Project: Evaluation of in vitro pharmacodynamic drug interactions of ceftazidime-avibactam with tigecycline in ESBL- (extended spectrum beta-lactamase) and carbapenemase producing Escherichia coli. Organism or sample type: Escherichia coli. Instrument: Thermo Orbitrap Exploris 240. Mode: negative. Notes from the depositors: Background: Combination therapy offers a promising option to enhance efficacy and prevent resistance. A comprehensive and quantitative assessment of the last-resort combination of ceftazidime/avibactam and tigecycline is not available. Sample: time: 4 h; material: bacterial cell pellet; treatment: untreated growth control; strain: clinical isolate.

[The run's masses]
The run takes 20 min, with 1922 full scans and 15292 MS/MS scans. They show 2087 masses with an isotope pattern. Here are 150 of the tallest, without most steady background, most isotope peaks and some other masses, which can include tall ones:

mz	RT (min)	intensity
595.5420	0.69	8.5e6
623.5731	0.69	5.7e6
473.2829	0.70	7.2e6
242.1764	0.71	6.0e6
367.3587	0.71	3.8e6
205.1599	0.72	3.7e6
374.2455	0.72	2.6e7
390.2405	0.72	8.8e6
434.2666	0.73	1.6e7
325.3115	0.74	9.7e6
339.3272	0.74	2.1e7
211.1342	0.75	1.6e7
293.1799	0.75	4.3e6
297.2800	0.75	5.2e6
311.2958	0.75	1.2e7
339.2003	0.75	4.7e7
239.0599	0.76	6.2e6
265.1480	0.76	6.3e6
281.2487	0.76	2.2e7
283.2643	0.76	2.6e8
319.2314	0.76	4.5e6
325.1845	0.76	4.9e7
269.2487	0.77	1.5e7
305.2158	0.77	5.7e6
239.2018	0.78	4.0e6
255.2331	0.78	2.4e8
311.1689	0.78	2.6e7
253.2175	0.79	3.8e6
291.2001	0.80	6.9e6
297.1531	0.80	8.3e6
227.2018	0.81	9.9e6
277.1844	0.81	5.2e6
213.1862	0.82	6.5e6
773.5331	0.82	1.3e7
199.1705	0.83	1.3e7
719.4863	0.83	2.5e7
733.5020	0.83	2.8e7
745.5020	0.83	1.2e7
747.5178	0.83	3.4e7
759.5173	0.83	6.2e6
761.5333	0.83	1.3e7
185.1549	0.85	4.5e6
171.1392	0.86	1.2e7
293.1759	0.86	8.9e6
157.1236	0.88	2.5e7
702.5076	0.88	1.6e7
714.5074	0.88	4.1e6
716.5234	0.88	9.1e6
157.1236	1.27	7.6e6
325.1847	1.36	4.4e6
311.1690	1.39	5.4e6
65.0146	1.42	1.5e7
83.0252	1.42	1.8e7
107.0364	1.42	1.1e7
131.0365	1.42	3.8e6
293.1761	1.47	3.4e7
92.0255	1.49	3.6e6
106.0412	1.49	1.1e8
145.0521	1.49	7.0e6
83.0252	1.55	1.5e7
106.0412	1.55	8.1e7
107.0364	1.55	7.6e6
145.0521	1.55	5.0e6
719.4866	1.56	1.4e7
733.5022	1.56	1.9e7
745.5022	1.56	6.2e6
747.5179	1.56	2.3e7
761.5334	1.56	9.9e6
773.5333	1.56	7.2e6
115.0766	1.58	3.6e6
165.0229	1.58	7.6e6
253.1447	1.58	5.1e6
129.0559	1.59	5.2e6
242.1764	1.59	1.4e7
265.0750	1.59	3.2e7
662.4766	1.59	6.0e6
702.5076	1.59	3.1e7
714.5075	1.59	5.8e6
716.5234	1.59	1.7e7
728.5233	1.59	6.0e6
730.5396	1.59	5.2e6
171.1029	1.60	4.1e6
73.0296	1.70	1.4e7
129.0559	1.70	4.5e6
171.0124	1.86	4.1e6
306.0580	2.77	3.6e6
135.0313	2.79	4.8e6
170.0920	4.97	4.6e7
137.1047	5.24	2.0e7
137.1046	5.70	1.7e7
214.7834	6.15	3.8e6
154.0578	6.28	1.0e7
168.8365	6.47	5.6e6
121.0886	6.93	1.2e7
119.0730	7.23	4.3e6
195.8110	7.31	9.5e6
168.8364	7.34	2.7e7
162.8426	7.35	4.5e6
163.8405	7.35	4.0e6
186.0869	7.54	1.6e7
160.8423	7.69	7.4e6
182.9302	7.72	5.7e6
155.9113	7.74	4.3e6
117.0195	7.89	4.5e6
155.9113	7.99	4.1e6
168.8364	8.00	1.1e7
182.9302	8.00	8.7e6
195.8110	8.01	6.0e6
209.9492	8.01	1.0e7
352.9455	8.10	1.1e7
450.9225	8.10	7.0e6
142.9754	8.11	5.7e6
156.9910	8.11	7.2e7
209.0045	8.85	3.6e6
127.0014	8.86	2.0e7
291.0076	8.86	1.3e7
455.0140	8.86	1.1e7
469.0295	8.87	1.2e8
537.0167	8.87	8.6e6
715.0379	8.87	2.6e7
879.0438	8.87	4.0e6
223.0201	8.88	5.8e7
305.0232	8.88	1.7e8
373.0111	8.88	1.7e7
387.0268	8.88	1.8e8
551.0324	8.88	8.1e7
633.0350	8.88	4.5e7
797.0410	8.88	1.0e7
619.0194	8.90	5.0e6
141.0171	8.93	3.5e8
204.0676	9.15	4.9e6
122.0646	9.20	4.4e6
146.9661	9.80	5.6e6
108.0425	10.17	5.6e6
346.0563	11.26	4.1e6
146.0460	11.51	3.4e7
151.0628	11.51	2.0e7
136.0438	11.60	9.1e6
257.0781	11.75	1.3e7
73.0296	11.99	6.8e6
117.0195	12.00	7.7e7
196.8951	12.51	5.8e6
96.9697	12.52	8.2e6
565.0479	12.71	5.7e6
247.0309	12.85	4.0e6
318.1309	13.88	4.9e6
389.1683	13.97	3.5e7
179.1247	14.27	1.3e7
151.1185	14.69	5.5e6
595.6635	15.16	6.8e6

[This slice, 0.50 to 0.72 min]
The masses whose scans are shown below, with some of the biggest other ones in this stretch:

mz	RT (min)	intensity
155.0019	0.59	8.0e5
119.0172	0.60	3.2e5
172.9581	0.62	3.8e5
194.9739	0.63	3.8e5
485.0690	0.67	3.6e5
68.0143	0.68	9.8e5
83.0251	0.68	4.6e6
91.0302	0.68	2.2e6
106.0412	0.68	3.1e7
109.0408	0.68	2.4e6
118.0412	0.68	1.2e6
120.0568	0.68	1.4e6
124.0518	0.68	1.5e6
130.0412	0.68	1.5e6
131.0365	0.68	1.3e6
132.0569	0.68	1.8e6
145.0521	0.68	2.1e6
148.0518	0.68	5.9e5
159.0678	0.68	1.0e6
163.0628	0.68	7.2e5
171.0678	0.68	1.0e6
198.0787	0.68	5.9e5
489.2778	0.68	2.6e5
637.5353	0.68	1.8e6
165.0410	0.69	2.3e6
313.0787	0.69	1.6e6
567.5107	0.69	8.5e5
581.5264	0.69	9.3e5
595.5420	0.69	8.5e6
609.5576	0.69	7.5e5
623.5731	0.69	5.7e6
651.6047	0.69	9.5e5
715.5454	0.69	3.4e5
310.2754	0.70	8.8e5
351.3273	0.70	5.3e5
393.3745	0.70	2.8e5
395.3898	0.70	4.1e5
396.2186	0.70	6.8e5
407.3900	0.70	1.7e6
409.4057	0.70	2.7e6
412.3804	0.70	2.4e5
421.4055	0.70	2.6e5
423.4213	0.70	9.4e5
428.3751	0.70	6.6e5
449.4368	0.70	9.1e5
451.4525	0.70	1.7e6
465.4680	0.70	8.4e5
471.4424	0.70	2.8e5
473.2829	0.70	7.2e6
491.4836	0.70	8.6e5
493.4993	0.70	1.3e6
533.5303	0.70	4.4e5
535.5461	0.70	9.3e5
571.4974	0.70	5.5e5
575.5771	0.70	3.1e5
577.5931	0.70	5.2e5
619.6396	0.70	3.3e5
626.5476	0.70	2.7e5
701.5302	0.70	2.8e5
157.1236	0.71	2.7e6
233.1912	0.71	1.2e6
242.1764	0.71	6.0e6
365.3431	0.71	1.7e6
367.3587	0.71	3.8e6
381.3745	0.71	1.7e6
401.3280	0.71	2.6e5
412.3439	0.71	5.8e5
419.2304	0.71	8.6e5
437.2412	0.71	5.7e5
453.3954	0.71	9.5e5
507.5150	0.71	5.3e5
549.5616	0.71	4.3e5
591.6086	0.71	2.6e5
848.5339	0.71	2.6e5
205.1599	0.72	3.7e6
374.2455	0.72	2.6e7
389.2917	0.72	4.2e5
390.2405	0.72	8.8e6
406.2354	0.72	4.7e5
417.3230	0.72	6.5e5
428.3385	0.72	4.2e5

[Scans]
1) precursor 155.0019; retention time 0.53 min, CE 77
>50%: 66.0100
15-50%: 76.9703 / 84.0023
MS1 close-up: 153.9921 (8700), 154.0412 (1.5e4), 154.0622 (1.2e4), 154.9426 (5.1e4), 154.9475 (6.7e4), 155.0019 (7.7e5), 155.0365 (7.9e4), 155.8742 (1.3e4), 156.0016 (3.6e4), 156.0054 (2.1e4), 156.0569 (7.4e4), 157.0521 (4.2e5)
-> Ion formula probably C3H7O5S-. A better scan would help confirm this.

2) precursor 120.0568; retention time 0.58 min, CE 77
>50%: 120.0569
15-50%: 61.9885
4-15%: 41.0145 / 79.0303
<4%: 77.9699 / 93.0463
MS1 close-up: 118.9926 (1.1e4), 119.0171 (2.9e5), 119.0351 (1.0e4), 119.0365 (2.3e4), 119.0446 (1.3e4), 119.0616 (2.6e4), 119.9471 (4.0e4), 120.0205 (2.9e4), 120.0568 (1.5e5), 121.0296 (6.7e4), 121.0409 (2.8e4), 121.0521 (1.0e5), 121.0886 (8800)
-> Composition C6H6N3-; not identified further.

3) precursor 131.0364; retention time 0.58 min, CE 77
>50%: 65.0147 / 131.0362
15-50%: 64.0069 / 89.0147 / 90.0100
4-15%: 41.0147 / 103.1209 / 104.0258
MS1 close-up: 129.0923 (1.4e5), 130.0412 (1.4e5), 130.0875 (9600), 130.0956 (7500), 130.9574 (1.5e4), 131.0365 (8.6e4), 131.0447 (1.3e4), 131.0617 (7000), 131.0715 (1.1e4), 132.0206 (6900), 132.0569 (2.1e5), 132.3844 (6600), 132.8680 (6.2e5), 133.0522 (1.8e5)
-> Composition C6H3N4-; not identified further. Estimated probability 1.00. Likely class: Organonitrogen compounds.
Peak formulas, by exact mass:
64.0069 = C3N2-•
65.0147 = C3HN2- (loss of C3H2N2)
90.0100 = C4N3- (loss of C2H3N)
131.0362 = precursor

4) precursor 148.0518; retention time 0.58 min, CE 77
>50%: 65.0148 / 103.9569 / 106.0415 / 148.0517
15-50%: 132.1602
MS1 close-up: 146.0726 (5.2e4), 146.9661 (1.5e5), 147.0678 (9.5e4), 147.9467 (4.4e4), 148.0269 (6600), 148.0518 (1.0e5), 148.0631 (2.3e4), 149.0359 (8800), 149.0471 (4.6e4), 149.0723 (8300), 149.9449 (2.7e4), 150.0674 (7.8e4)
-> Likely formula C7H7N3O ([M-H]-, ion C7H6N3O-). Estimated probability 0.95.
Candidates for C7H7N3O [M-H]-, with the chance of each:
5-methyl-1H-pyrazolo[1,5-a]pyrimidin-7-one, Cc1cc(=O)n2[nH]ccc2n1 (0.09)
4-amino-6-methyl-2-oxo-1H-pyridine-3-carbonitrile, Cc1cc(N)c(C#N)c(=O)[nH]1 (0.03)
other (0.88)
Peak formulas, by exact mass:
65.0148 = C3HN2- (loss of C4H5NO)
106.0415 = C5H4N3- (loss of C2H2O)
148.0517 = precursor

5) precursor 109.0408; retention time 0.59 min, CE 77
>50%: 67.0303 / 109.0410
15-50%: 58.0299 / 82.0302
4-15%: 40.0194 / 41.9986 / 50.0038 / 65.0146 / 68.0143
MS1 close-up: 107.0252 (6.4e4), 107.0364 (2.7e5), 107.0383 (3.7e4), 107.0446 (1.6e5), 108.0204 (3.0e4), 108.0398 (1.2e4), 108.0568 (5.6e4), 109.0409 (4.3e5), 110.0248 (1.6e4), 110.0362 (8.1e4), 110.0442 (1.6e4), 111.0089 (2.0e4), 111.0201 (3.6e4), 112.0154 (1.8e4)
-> Likely formula C5H6N2O ([M-H]-, ion C5H5N2O-). Estimated probability 0.99.
Candidates for C5H6N2O [M-H]-, with the chance of each:
N-[(Z)-2-cyanoethenyl]acetamide, CC(=O)NC=CC#N (0.31)
N-(1-cyanoethenyl)acetamide, C=C(C#N)NC(C)=O (0.08)
other (0.61)
Peak formulas, by exact mass:
40.0194 = C2H2N- (loss of C3H3NO)
41.9986 = CNO- (loss of C4H5N)
50.0038 = C3N- (loss of C2H5NO)
65.0146 = C3HN2- (loss of C2H4O)
67.0303 = C3H3N2- (loss of C2H2O)
68.0143 = C3H2NO- (loss of C2H3N)
82.0302 = C4H4NO- (loss of HCN)
109.0410 = precursor

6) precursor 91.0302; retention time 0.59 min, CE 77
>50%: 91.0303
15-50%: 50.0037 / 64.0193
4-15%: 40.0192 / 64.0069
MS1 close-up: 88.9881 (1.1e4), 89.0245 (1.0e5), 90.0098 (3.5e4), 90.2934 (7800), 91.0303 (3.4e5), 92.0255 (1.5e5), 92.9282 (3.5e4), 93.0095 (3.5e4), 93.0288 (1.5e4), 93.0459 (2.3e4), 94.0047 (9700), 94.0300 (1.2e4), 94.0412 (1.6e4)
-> Composition C5H3N2-; not identified further. Estimated probability 1.00.
Peak formulas, by exact mass:
50.0037 = C3N- (loss of C2H3N)
64.0069 = C3N2-•
64.0193 = C4H2N- (loss of HCN)
91.0303 = precursor

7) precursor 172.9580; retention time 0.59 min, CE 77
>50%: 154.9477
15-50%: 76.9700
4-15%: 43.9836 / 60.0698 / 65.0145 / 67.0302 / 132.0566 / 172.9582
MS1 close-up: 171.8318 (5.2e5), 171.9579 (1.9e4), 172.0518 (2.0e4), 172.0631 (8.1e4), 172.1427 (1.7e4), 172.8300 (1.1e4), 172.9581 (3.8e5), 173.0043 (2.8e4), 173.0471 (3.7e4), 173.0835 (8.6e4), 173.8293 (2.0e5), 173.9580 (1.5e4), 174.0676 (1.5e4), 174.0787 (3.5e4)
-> Ion formula probably C2H5O5S2-. A better scan would help confirm this. Estimated probability 0.70.
Peak formulas, by exact mass:
76.9700 = CHO2S- (loss of CH4O3S)
154.9477 = C2H3O4S2- (loss of H2O)
172.9582 = precursor

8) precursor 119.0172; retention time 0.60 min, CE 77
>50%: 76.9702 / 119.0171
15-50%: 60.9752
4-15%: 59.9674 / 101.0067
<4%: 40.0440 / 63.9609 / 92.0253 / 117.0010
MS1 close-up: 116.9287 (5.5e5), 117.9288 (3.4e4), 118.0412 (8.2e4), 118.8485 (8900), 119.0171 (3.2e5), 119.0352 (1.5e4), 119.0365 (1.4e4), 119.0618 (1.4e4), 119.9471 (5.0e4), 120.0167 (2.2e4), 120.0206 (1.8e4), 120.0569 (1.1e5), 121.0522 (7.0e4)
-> Ion formula probably C4H7O2S-. Estimated probability 0.51. Likely class: Sulfonyls.
Peak formulas, by exact mass:
60.9752 = CHOS- (loss of C3H6O)
76.9702 = CHO2S- (loss of C3H6)
101.0067 = C4H5OS- (loss of H2O)
119.0171 = precursor

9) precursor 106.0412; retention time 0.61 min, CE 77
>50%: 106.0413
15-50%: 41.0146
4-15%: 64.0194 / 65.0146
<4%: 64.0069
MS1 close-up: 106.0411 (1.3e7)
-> Composition C5H4N3-; not identified further. Estimated probability 1.00.
Peak formulas, by exact mass:
64.0194 = C4H2N- (loss of CH2N2)
65.0146 = C3HN2- (loss of C2H3N)
106.0413 = precursor

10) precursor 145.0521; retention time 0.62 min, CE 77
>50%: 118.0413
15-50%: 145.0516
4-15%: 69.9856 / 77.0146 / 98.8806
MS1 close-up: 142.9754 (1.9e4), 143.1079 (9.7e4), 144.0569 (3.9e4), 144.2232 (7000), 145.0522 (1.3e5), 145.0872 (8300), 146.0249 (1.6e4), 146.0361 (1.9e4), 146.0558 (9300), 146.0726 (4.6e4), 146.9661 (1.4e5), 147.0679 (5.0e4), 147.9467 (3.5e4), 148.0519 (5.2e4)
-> Likely formula C7H6N4 ([M-H]-, ion C7H5N4-). Estimated probability 0.91.
Peak formulas, by exact mass:
77.0146 = C4HN2- (loss of C3H4N2)
118.0413 = C6H4N3- (loss of HCN)
145.0516 = precursor

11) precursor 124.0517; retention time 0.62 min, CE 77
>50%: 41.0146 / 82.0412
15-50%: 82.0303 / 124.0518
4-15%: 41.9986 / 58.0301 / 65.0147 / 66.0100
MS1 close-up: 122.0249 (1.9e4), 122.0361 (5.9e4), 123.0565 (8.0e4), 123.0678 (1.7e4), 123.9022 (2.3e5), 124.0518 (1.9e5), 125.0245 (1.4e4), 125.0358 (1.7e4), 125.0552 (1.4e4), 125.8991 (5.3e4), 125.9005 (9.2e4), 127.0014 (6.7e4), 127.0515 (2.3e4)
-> Composition C5H6N3O-; not identified further. Estimated probability 1.00.
Peak formulas, by exact mass:
41.9986 = CNO- (loss of C4H6N2)
58.0301 = C2H4NO- (loss of C3H2N2)
65.0147 = C3HN2- (loss of C2H5NO)
82.0303 = C4H4NO- (loss of CH2N2)
82.0412 = C3H4N3- (loss of C2H2O)
124.0518 = precursor

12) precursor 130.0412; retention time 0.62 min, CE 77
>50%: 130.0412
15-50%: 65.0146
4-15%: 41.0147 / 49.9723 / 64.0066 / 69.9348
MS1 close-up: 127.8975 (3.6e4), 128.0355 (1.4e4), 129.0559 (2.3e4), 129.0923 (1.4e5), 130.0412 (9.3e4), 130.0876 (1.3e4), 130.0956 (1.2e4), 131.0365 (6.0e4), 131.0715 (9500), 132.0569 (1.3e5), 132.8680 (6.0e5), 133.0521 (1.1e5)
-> Composition C7H4N3-; not identified further. Estimated probability 0.99.
Peak formulas, by exact mass:
64.0066 = C3N2-•
65.0146 = C3HN2- (loss of C4H3N)
130.0412 = precursor

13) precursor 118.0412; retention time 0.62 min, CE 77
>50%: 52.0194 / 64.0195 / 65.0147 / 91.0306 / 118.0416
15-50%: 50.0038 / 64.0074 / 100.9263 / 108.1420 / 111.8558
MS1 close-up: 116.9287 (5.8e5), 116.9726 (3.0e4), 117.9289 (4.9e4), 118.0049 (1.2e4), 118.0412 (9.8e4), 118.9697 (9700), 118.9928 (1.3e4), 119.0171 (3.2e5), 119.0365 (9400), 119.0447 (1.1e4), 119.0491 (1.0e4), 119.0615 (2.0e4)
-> Composition C6H4N3-; not identified further. Estimated probability 1.00.
Peak formulas, by exact mass:
50.0038 = C3N- (loss of C3H4N2)
52.0194 = C3H2N- (loss of C3H2N2)
64.0074 = C3N2-•
64.0195 = C4H2N- (loss of C2H2N2)
65.0147 = C3HN2- (loss of C3H3N)
91.0306 = C5H3N2- (loss of HCN)
118.0416 = precursor

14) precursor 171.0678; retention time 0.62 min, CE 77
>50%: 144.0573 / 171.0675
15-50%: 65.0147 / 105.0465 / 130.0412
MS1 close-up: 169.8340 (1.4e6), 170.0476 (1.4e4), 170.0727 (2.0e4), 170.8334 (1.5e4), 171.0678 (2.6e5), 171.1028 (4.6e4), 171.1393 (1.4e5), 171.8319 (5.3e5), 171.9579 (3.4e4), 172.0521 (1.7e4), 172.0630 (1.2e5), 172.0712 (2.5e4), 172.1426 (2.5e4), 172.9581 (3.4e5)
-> Composition C9H7N4-; not identified further. Estimated probability 1.00.
Peak formulas, by exact mass:
65.0147 = C3HN2-
105.0465 = C6H5N2- (loss of C3H2N2)
130.0412 = C7H4N3- (loss of C2H3N)
144.0573 = C8H6N3- (loss of HCN)
171.0675 = precursor

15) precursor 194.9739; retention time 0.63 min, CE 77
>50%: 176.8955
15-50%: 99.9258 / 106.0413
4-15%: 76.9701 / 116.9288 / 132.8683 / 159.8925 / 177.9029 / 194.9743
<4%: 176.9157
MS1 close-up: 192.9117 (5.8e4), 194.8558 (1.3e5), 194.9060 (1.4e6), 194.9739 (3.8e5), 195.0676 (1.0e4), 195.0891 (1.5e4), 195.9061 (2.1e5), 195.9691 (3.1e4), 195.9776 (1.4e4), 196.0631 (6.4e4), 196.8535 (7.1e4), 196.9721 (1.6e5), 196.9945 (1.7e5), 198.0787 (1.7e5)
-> Reads as inorganic or metal-containing ion. Estimated probability 0.80. The spectrum may be mixed.

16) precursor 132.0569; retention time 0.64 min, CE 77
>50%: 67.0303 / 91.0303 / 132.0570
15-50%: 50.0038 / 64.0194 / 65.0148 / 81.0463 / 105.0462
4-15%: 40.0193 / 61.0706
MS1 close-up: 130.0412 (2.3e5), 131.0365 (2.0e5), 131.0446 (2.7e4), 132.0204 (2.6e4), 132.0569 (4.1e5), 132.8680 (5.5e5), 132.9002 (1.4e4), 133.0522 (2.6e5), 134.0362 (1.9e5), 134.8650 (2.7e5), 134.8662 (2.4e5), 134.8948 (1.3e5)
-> Composition C7H6N3-; not identified further. Estimated probability 1.00.
Peak formulas, by exact mass:
40.0193 = C2H2N- (loss of C5H4N2)
50.0038 = C3N- (loss of C4H6N2)
64.0194 = C4H2N- (loss of C3H4N2)
65.0148 = C3HN2- (loss of C4H5N)
67.0303 = C3H3N2- (loss of C4H3N)
91.0303 = C5H3N2- (loss of C2H3N)
105.0462 = C6H5N2- (loss of HCN)
132.0570 = precursor

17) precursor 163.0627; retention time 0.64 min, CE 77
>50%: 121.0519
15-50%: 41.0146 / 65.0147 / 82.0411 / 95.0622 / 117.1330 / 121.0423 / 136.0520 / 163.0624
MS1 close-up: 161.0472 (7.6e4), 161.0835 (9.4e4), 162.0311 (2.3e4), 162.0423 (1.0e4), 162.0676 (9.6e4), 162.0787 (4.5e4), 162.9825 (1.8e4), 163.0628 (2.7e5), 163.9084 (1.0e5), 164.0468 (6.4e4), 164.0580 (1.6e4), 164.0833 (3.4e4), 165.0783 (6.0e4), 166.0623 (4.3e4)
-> Likely formula C7H8N4O ([M-H]-, ion C7H7N4O-). Estimated probability 0.93.
Candidates for C7H8N4O [M-H]-, with the chance of each:
2,5-dimethyl-1H-[1,2,4]triazolo[1,5-a]pyrimidin-7-one, Cc1cc(=O)n2[nH]c(C)nc2n1 (0.08)
2-amino-5-methyl-6H-pyrazolo[1,5-a]pyrimidin-7-one, CC1=Nc2cc(N)nn2C(=O)C1 (0.03)
other (0.89)
Peak formulas, by exact mass:
65.0147 = C3HN2- (loss of C4H6N2O)
82.0411 = C3H4N3- (loss of C4H3NO)
95.0622 = C5H7N2- (loss of C2N2O)
121.0519 = C5H5N4- (loss of C2H2O)
136.0520 = C6H6N3O- (loss of HCN)
163.0624 = precursor

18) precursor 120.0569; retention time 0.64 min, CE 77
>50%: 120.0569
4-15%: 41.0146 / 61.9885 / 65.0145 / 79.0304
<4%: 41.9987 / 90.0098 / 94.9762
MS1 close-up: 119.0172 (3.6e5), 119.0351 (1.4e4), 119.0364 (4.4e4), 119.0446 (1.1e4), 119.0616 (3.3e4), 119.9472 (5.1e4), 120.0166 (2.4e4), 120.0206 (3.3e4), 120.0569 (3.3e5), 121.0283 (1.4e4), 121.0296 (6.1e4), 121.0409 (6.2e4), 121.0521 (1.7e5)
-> Composition C6H6N3-; not identified further. Estimated probability 0.97.
Peak formulas, by exact mass:
65.0145 = C3HN2- (loss of C3H5N)
79.0304 = C4H3N2- (loss of C2H3N)
90.0098 = C4N3- (loss of C2H6)
120.0569 = precursor

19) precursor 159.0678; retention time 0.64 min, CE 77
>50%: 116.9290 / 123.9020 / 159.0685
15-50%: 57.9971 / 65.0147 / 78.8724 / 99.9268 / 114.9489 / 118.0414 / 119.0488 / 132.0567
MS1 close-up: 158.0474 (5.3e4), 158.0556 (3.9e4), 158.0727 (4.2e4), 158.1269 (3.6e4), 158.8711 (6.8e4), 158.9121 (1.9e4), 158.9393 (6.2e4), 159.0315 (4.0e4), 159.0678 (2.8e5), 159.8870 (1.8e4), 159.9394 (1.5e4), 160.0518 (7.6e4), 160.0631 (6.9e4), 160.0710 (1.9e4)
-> Ion formula probably C8H7N4-. Much of the strong signal is not assigned to this ion.

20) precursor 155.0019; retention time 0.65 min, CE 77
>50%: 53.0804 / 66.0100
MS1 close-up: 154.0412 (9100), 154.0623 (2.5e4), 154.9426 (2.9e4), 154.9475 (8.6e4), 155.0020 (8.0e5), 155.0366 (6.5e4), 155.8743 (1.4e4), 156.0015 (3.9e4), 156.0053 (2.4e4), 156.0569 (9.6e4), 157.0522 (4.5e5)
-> Composition C3H7O5S-; not identified further. A better scan would help confirm this.

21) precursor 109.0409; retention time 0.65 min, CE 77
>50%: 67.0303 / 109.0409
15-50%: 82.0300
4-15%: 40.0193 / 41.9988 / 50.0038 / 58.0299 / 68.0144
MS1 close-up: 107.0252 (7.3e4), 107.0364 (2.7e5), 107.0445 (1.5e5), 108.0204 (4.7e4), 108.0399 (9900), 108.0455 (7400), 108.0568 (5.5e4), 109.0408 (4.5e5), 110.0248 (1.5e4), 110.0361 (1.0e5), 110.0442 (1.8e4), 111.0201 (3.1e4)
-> Likely formula C5H6N2O ([M-H]-, ion C5H5N2O-). Estimated probability 0.99.
Candidates for C5H6N2O [M-H]-, with the chance of each:
N-[(Z)-2-cyanoethenyl]acetamide, CC(=O)NC=CC#N (0.31)
N-(1-cyanoethenyl)acetamide, C=C(C#N)NC(C)=O (0.08)
other (0.61)
Peak formulas, by exact mass:
40.0193 = C2H2N- (loss of C3H3NO)
41.9988 = CNO- (loss of C4H5N)
50.0038 = C3N- (loss of C2H5NO)
67.0303 = C3H3N2- (loss of C2H2O)
68.0144 = C3H2NO- (loss of C2H3N)
82.0300 = C4H4NO- (loss of HCN)
109.0409 = precursor

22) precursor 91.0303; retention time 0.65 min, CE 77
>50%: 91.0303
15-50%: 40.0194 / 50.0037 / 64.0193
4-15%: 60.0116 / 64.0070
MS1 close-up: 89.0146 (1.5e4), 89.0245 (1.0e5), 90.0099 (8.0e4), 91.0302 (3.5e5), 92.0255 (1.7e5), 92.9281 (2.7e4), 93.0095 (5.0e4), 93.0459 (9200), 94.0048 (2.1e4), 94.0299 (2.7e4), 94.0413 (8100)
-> Composition C5H3N2-; not identified further. Estimated probability 1.00.
Peak formulas, by exact mass:
50.0037 = C3N- (loss of C2H3N)
64.0070 = C3N2-•
64.0193 = C4H2N- (loss of HCN)
91.0303 = precursor

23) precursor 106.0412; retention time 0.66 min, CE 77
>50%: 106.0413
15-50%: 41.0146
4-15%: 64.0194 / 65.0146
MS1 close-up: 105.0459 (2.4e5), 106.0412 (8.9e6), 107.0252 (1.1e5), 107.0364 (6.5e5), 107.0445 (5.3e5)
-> Likely formula C5H5N3 ([M-H]-, ion C5H4N3-). Estimated probability 0.90.
Candidates for C5H5N3 [M-H]-, with the chance of each:
5-ethynyl-1H-imidazol-2-amine, C#Cc1cnc(N)[nH]1 (0.11)
CC(CC#N)=NC#N (in silico) (0.04)
other (0.85)
Peak formulas, by exact mass:
64.0194 = C4H2N- (loss of CH2N2)
65.0146 = C3HN2- (loss of C2H3N)
106.0413 = precursor

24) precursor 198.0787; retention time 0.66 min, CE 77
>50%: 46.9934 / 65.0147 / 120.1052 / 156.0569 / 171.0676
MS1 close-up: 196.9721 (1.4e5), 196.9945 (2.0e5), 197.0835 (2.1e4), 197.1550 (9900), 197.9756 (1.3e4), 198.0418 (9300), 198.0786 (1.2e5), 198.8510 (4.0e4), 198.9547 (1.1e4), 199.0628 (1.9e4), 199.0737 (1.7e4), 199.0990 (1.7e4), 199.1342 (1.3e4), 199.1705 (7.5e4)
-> Likely formula C10H9N5 ([M-H]-, ion C10H8N5-). Estimated probability 0.83.
Candidates for C10H9N5 [M-H]-, with the chance of each:
4-(1H-pyrrol-2-yl)-1H-imidazo[4,5-c]pyridin-2-amine, Nc1nc2c(-c3ccc[nH]3)nccc2[nH]1 (0.14)
2-[3-(1H-pyrazol-5-yl)-1H-pyrrol-2-yl]-1H-imidazole, c1cc(-c2cc[nH]c2-c2ncc[nH]2)[nH]n1 (0.03)
other (0.83)
Peak formulas, by exact mass:
65.0147 = C3HN2-
156.0569 = C9H6N3- (loss of CH2N2)
171.0676 = C9H7N4- (loss of HCN)

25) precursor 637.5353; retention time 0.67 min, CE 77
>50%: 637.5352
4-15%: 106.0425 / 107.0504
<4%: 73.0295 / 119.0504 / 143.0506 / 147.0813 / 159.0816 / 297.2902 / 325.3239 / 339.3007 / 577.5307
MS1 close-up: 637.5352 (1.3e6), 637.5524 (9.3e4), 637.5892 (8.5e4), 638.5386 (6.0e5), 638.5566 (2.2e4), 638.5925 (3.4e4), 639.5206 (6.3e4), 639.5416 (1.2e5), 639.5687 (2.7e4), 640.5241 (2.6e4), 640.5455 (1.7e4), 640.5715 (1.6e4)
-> Likely 2-octaprenylphenol, CC(C)=CCCC(C)=CCCC(C)=CCCC(C)=CCCC(C)=CCCC(C)=CCCC(C)=CCCC(C)=CCc1ccccc1O (C46H70O, [M-H]-). Estimated probability 0.72. Likely class: Prenol lipids.
Candidates for C46H70O [M-H]-, with the chance of each:
2-octaprenylphenol, CC(C)=CCCC(C)=CCCC(C)=CCCC(C)=CCCC(C)=CCCC(C)=CCCC(C)=CCCC(C)=CCc1ccccc1O (0.72)
other (0.28)
Peak formulas, by exact mass:
106.0425 = C7H6O-•
107.0504 = C7H7O- (piece *Cc1ccccc1O)
119.0504 = C8H7O-
143.0506 = C10H7O-
147.0813 = C10H11O- (piece *C(C)=CCc1ccccc1O)
159.0816 = C11H11O- (piece *CC(C)=CCc1ccccc1O)
637.5352 = precursor

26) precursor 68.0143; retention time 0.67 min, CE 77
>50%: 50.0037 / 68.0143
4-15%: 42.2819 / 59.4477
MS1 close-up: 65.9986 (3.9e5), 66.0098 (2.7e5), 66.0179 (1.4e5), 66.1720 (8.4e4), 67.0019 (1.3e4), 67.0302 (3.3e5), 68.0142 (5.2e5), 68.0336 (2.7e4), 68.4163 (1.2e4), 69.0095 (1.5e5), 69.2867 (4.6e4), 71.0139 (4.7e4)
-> Likely formula C3H3NO ([M-H]-, ion C3H2NO-). A better scan would help confirm this. Estimated probability 0.85.
Peak formulas, by exact mass:
50.0037 = C3N- (loss of H2O)
68.0143 = precursor

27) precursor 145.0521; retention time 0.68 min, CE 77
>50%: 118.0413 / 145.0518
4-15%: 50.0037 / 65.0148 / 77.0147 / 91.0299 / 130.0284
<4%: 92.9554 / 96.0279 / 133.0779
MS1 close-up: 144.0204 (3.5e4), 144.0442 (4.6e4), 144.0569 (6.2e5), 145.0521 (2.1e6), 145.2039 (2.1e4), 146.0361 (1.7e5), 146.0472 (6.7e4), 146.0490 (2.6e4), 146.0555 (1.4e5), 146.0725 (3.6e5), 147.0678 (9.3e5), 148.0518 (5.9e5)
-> Likely formula C7H6N4 ([M-H]-, ion C7H5N4-). A better scan would help confirm this. Estimated probability 0.92.
Candidates for C7H6N4 [M-H]-, with the chance of each:
pyrido[2,3-d]pyrimidin-4-amine, Nc1ncnc2ncccc12 (0.04)
pyrido[4,3-d]pyrimidin-4-amine, Nc1ncnc2ccncc12 (0.03)
2-[2-(cyanomethyl)-1H-imidazol-5-yl]acetonitrile, N#CCc1cnc(CC#N)[nH]1 (0.03)
other (0.90)
Peak formulas, by exact mass:
50.0037 = C3N- (loss of C4H5N3)
65.0148 = C3HN2- (loss of C4H4N2)
77.0147 = C4HN2- (loss of C3H4N2)
91.0299 = C5H3N2- (loss of C2H2N2)
118.0413 = C6H4N3- (loss of HCN)
145.0518 = precursor

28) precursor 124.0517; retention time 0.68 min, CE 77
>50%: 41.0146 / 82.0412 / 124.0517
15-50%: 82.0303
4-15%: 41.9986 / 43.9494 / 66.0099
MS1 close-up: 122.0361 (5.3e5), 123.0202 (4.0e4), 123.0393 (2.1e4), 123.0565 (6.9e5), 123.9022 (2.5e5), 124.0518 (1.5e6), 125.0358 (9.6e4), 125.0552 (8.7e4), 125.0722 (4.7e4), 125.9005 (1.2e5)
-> Composition C5H6N3O-; not identified further. Estimated probability 1.00.
Peak formulas, by exact mass:
41.9986 = CNO- (loss of C4H6N2)
82.0303 = C4H4NO- (loss of CH2N2)
82.0412 = C3H4N3- (loss of C2H2O)
124.0517 = precursor

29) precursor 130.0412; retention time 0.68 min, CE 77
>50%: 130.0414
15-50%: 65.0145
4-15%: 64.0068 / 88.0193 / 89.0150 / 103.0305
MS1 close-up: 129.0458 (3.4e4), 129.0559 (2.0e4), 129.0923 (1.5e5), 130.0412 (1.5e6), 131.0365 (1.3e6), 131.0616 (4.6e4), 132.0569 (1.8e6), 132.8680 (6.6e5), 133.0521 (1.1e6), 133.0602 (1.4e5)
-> Composition C7H4N3-; not identified further. Estimated probability 1.00.
Peak formulas, by exact mass:
64.0068 = C3N2-•
65.0145 = C3HN2- (loss of C4H3N)
130.0414 = precursor

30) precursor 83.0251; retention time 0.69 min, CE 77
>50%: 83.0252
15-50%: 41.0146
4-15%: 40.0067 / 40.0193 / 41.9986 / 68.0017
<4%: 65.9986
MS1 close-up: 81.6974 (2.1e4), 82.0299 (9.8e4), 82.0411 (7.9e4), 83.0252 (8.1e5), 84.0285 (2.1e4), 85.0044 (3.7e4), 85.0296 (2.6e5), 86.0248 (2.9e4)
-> Likely formula C3H4N2O ([M-H]-, ion C3H3N2O-). Estimated probability 0.98.
Candidates for C3H4N2O [M-H]-, with the chance of each:
N-cyanoacetamide, CC(=O)NC#N (0.25)
other (0.75)
Peak formulas, by exact mass:
40.0193 = C2H2N- (loss of HNCO)
41.9986 = CNO- (loss of C2H3N)
65.9986 = C3NO- (loss of NH3)
68.0017 = C2N2O-•
83.0252 = precursor

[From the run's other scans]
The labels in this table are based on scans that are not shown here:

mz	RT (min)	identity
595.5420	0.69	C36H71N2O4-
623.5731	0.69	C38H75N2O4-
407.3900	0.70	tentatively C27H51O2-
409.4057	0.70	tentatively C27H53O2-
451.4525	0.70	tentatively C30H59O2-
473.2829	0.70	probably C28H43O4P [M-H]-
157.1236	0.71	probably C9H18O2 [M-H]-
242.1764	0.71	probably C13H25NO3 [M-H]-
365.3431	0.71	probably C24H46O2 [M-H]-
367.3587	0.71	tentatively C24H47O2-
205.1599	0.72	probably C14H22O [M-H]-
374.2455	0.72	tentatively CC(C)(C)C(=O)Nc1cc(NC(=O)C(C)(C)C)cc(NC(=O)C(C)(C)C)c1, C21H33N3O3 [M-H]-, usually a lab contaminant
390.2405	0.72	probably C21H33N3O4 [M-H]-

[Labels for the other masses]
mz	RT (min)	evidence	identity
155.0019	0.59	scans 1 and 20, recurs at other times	tentatively C3H7O5S- (perhaps background, or a peak's tail)
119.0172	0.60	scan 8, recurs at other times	tentatively C4H7O2S- (perhaps background, or a peak's tail)
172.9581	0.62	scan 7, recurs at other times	tentatively C2H5O5S2- (perhaps background, or a peak's tail)
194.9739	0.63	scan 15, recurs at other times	probably an inorganic or metal-containing ion (perhaps background, or a peak's tail)
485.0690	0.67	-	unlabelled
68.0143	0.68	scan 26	probably C3H3NO [M-H]-
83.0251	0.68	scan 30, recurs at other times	probably C3H4N2O [M-H]- (perhaps background, or a peak's tail)
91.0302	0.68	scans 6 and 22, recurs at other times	C5H3N2- (perhaps background, or a peak's tail)
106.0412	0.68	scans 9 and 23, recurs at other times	probably C5H5N3 [M-H]- (perhaps background, or a peak's tail)
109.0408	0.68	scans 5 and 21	probably C5H6N2O [M-H]-
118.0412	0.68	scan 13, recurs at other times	C6H4N3- (perhaps background, or a peak's tail)
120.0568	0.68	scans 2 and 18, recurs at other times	probably C6H6N3- (perhaps background, or a peak's tail)
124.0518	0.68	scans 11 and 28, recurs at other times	C5H6N3O- (perhaps background, or a peak's tail)
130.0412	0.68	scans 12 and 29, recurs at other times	C7H4N3- (perhaps background, or a peak's tail)
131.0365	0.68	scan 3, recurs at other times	C6H3N4- (perhaps background, or a peak's tail)
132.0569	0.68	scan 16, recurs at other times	C7H6N3- (perhaps background, or a peak's tail)
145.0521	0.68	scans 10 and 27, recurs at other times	probably C7H6N4 [M-H]- (perhaps background, or a peak's tail)
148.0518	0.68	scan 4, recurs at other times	probably C7H7N3O [M-H]- (perhaps background, or a peak's tail)
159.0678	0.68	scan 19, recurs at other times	tentatively C8H7N4- (the spectrum may be mixed) (perhaps background, or a peak's tail)
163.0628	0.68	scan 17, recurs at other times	probably C7H8N4O [M-H]- (perhaps background, or a peak's tail)
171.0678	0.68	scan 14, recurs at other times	C9H7N4- (perhaps background, or a peak's tail)
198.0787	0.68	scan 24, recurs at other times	probably C10H9N5 [M-H]- (perhaps background, or a peak's tail)
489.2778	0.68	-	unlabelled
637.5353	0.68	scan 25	likely 2-octaprenylphenol, C46H70O [M-H]-
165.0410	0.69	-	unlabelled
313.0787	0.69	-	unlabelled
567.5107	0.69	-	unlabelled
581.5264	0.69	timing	probably [M+HCOO]- of the molecule that gives 595.5420 (C34H68N2O2)
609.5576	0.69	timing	probably [M+HCOO]- of the molecule that gives 623.5731 (C36H72N2O2)
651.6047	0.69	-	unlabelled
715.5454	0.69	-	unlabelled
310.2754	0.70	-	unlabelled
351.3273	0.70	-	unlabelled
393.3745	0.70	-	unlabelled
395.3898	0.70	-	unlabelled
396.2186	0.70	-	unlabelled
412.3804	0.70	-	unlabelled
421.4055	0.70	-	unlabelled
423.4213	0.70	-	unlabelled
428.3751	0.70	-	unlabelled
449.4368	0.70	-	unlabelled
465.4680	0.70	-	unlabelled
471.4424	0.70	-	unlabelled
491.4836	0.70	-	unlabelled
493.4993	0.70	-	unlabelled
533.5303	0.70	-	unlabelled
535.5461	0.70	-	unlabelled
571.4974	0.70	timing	probably [M+Cl]- of the molecule that gives 595.5420 (C34H68N2O2)
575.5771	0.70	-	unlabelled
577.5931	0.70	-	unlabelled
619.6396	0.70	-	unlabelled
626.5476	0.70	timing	probably [M+NO3]- of the molecule that gives 623.5731 (C36H72N2O2)
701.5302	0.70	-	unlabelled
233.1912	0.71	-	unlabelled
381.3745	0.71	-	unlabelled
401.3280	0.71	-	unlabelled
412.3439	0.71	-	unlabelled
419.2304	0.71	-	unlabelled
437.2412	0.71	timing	probably [M+NO3]- of the molecule that gives 374.2455 (C21H33N3O3), usually a lab contaminant
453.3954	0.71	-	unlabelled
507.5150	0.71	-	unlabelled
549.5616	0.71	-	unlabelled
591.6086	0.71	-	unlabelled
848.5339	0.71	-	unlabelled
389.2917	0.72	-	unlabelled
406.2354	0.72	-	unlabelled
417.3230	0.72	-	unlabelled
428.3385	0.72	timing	probably [M+NO3]- of the molecule that gives 365.3431 (C24H46O2)

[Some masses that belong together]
- At 0.69 min, 3 masses probably come from one molecule, C34H68N2O2: 595.5420 [M+CH3COO]-, 581.5264 [M+HCOO]- and 571.4974 [M+Cl]-.
- At 0.69 min, 3 masses probably come from one molecule, C36H72N2O2: 623.5731 [M+CH3COO]-, 609.5576 [M+HCOO]- and 626.5476 [M+NO3]-.
- At 0.71 min, 2 masses probably come from one molecule, C24H46O2: 365.3431 [M-H]- and 428.3385 [M+NO3]-.
- At 0.72 min, 2 masses probably come from one molecule, tentatively CC(C)(C)C(=O)Nc1cc(NC(=O)C(C)(C)C)cc(NC(=O)C(C)(C)C)c1 (C21H33N3O3), usually a lab contaminant: 374.2455 [M-H]- and 437.2412 [M+NO3]-.